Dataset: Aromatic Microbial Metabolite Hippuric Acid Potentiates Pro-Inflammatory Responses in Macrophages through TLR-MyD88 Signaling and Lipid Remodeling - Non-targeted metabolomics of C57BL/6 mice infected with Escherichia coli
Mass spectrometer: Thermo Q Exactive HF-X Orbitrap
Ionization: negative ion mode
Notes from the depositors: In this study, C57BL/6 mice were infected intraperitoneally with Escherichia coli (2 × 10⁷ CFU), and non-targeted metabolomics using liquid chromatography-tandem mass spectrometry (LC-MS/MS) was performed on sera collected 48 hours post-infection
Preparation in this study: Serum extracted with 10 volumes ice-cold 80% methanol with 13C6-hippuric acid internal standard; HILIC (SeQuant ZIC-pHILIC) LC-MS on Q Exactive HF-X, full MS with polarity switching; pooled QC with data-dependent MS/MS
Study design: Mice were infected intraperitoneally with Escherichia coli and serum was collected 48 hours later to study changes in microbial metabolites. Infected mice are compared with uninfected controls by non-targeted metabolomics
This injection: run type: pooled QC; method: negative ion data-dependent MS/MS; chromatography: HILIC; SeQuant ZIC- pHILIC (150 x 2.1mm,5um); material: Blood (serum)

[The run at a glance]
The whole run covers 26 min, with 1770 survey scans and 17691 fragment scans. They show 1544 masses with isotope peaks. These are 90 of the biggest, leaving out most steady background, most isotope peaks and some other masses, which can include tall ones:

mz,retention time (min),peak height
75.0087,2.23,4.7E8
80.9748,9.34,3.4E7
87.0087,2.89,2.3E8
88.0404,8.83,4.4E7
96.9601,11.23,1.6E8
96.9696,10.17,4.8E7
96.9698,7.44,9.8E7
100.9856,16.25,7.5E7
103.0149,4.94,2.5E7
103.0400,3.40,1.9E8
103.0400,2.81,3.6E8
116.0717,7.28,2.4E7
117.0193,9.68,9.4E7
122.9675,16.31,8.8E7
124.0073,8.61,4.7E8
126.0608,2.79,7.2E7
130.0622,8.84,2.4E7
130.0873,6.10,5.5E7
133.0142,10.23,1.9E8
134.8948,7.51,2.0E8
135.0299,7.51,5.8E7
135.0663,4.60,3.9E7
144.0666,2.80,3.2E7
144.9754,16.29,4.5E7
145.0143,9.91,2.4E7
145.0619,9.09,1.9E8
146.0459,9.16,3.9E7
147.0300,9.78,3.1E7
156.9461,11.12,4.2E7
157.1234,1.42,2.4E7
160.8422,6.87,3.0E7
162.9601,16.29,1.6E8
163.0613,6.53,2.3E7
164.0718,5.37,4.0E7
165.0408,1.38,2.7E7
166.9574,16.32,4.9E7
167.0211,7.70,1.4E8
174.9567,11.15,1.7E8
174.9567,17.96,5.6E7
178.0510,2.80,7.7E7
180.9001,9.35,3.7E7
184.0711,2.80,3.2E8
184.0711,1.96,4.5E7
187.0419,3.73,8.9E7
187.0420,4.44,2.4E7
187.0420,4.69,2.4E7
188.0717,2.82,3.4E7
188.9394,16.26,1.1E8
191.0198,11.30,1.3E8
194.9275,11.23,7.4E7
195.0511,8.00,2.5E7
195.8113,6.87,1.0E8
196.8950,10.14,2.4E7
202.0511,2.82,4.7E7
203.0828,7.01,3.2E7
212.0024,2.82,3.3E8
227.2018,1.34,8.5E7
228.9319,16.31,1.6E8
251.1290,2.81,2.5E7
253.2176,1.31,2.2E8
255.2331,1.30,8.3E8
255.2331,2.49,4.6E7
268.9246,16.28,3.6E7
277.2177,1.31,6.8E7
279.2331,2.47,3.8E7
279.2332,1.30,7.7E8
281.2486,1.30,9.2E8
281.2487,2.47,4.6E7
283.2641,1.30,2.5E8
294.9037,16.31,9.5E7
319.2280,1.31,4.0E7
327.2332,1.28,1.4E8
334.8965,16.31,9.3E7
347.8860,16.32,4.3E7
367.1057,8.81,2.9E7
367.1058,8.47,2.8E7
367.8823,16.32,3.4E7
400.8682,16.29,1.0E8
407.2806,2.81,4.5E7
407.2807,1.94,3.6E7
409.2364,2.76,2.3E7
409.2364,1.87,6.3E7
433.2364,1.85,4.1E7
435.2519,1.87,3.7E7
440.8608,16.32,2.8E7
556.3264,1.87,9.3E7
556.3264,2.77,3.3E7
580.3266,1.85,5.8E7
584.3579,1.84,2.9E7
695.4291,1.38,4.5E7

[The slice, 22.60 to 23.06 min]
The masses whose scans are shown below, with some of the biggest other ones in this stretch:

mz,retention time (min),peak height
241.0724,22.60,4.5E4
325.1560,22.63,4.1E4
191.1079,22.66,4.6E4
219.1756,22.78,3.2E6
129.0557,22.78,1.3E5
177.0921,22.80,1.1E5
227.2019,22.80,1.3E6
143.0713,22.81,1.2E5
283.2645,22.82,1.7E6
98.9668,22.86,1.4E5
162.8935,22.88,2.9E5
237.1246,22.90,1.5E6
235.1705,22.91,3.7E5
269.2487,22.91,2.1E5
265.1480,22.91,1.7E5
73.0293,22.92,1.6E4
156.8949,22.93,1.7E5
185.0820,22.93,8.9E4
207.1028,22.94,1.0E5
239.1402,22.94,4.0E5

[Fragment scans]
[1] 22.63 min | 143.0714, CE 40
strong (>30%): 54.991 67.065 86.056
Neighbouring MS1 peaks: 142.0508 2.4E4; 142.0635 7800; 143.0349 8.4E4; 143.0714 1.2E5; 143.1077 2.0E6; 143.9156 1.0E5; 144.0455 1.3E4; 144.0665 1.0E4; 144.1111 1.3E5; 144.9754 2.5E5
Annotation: The ion is C7H11O3-. The spectrum may be mixed.

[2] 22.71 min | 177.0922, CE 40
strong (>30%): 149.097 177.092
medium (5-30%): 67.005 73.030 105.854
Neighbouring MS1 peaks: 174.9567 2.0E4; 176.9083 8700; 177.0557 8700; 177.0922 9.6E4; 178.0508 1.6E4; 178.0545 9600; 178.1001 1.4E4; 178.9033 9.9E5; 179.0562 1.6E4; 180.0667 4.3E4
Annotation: Likely formula C11H14O2 ([M-H]-, ion C11H13O2-). Confidence 0.91.

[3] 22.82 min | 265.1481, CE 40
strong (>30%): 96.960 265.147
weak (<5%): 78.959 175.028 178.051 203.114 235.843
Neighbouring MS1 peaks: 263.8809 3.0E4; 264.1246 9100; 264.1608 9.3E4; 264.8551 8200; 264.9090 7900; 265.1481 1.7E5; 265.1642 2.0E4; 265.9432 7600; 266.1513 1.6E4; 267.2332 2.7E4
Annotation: Likely formula C12H26O4S ([M-H]-, ion C12H25O4S-). Confidence 0.92. Class: Organic sulfuric acids and derivatives.

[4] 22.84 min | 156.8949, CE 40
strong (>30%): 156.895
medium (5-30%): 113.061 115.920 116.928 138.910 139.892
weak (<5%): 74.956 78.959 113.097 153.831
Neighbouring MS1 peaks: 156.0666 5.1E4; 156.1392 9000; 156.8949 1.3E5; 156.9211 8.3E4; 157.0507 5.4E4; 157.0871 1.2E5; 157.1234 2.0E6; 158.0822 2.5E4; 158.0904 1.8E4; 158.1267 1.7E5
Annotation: Likely inorganic or metal-containing ion. Confidence 0.80. The spectrum may be mixed.

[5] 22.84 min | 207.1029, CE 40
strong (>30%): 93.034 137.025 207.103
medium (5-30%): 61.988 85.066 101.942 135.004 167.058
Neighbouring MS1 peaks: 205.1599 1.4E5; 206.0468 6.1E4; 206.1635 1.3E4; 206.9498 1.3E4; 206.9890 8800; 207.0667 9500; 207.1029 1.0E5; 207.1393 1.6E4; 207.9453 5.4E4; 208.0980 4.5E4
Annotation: The ion is C12H15O3-. Confidence 1.00.

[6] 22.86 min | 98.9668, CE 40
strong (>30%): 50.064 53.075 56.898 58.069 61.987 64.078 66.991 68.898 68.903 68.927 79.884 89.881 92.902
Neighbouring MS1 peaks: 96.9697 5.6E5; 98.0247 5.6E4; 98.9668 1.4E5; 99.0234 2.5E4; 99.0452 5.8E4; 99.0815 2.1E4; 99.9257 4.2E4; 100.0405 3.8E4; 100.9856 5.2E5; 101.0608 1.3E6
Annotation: Likely inorganic or metal-containing ion. Confidence 0.65.

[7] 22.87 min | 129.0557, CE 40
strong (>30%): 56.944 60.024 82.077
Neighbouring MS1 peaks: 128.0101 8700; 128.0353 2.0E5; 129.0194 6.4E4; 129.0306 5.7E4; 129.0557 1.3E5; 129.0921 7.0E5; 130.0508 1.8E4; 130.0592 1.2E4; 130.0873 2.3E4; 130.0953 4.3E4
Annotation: Tentative composition C6H9O3-. The spectrum may be mixed.

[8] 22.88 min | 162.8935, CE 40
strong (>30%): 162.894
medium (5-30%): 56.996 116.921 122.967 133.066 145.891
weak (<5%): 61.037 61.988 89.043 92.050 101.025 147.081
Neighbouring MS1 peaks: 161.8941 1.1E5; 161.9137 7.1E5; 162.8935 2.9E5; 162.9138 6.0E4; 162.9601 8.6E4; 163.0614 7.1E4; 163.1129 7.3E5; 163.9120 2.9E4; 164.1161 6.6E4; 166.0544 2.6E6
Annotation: Unassigned. The spectrum may be mixed.

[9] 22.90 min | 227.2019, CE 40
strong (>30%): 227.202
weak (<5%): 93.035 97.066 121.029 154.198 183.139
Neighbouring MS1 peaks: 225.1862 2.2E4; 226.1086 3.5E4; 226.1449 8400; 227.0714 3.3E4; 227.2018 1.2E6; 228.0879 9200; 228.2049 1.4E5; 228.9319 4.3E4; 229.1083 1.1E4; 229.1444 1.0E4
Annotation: Likely formula C14H28O2 ([M-H]-, ion C14H27O2-).

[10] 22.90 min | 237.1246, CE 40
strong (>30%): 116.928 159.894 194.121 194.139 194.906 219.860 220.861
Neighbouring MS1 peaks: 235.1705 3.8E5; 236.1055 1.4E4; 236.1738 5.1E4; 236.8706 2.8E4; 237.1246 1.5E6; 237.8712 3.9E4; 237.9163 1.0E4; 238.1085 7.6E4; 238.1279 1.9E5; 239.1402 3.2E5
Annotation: Likely formula C12H18N2O3 ([M-H]-, ion C12H17N2O3-). Much of the strong signal is not assigned to this ion.

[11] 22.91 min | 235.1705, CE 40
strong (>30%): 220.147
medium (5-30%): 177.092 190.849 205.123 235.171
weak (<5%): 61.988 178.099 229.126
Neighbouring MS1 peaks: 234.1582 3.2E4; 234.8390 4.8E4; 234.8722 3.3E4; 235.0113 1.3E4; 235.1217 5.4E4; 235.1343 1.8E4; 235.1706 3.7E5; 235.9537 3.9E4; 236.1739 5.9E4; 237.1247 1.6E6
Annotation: Likely formula C15H24O2 ([M-H]-, ion C15H23O2-). Confidence 1.00. Class: Phenols.
Ranked candidates for C15H24O2 [M-H]-:
- 2,6-di-tert-butyl-4-methoxyphenol, COc1cc(C(C)(C)C)c(O)c(C(C)(C)C)c1, p=31%
- 2,5-Di-tert-butyl-4-methoxyphenol, COc1cc(C(C)(C)C)c(O)cc1C(C)(C)C, p=16%
- not listed, p=53%

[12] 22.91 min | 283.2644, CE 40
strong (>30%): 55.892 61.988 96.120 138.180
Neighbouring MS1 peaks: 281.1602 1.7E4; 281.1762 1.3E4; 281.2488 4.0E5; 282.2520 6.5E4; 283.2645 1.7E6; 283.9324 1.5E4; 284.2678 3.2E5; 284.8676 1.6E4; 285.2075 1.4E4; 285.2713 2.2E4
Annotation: The ion is C18H35O2-. Much of the strong signal is not assigned to this ion.

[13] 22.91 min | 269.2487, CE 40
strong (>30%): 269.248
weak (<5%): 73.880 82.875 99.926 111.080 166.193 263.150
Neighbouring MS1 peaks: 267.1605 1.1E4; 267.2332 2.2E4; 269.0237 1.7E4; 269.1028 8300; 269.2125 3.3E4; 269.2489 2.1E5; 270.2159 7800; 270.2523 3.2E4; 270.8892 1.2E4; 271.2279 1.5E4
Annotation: Tentative composition C17H33O2-.

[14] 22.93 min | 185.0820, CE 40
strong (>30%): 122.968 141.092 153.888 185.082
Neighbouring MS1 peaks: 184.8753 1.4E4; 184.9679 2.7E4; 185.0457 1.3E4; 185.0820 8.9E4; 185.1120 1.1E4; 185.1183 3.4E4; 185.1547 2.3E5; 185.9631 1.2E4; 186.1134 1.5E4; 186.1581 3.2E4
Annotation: Likely formula C9H14O4 ([M-H]-, ion C9H13O4-). Confidence 0.91.

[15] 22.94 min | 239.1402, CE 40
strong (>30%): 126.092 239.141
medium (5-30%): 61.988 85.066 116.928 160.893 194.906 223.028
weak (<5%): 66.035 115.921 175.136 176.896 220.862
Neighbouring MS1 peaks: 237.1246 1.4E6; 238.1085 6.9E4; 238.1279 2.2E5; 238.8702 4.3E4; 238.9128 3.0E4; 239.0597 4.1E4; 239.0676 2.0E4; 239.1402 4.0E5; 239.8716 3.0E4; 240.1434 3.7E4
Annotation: Tentative composition C12H19N2O3-. Confidence 0.62.

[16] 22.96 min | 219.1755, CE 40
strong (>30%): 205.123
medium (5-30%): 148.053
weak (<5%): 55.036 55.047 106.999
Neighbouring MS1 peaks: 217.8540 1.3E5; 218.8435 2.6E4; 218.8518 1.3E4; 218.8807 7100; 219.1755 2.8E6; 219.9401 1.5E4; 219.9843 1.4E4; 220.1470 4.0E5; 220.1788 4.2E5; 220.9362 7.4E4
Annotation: Tentative composition C15H23O-. Much of the strong signal is not assigned to this ion.

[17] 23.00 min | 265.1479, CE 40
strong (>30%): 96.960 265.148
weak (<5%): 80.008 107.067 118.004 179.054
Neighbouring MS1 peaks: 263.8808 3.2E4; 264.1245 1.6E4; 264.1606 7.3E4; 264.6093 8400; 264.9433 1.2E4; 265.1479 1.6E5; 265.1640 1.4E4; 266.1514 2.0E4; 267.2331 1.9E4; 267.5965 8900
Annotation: Likely formula C12H26O4S ([M-H]-, ion C12H25O4S-). Confidence 0.83.

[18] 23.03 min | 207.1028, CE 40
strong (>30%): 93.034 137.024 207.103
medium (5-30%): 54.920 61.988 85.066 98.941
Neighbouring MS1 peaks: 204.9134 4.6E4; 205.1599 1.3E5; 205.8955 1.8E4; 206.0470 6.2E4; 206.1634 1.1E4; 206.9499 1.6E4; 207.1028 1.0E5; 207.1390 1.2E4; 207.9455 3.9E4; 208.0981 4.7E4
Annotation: The ion is C12H15O3-. Confidence 1.00.

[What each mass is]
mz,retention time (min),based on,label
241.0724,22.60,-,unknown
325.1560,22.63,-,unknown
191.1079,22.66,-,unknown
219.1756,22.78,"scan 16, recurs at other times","tentatively C15H23O- (the spectrum may be mixed) (perhaps background, or a peak's tail)"
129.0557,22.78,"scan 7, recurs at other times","tentatively C6H9O3- (the spectrum may be mixed) (perhaps background, or a peak's tail)"
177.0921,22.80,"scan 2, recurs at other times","probably C11H14O2 [M-H]- (perhaps background, or a peak's tail)"
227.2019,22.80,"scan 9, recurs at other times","probably C14H28O2 [M-H]- (perhaps background, or a peak's tail)"
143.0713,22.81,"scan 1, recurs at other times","probably C7H11O3- (the spectrum may be mixed) (perhaps background, or a peak's tail)"
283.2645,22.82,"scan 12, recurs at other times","probably C18H35O2- (the spectrum may be mixed) (perhaps background, or a peak's tail)"
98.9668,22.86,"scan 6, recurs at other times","probably an inorganic or metal-containing ion (perhaps background, or a peak's tail)"
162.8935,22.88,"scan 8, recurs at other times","unknown (perhaps background, or a peak's tail)"
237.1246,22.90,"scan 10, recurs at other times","probably C12H18N2O3 [M-H]- (the spectrum may be mixed) (perhaps background, or a peak's tail)"
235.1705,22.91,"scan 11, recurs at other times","probably C15H24O2 [M-H]- (perhaps background, or a peak's tail)"
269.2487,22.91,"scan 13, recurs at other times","tentatively C17H33O2- (perhaps background, or a peak's tail)"
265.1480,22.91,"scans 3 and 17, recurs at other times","probably C12H26O4S [M-H]- (perhaps background, or a peak's tail)"
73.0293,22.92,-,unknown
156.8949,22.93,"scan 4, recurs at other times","probably an inorganic or metal-containing ion (perhaps background, or a peak's tail)"
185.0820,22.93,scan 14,probably C9H14O4 [M-H]-
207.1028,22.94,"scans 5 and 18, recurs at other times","C12H15O3- (perhaps background, or a peak's tail)"
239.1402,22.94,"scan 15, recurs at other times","tentatively C12H19N2O3- (perhaps background, or a peak's tail)"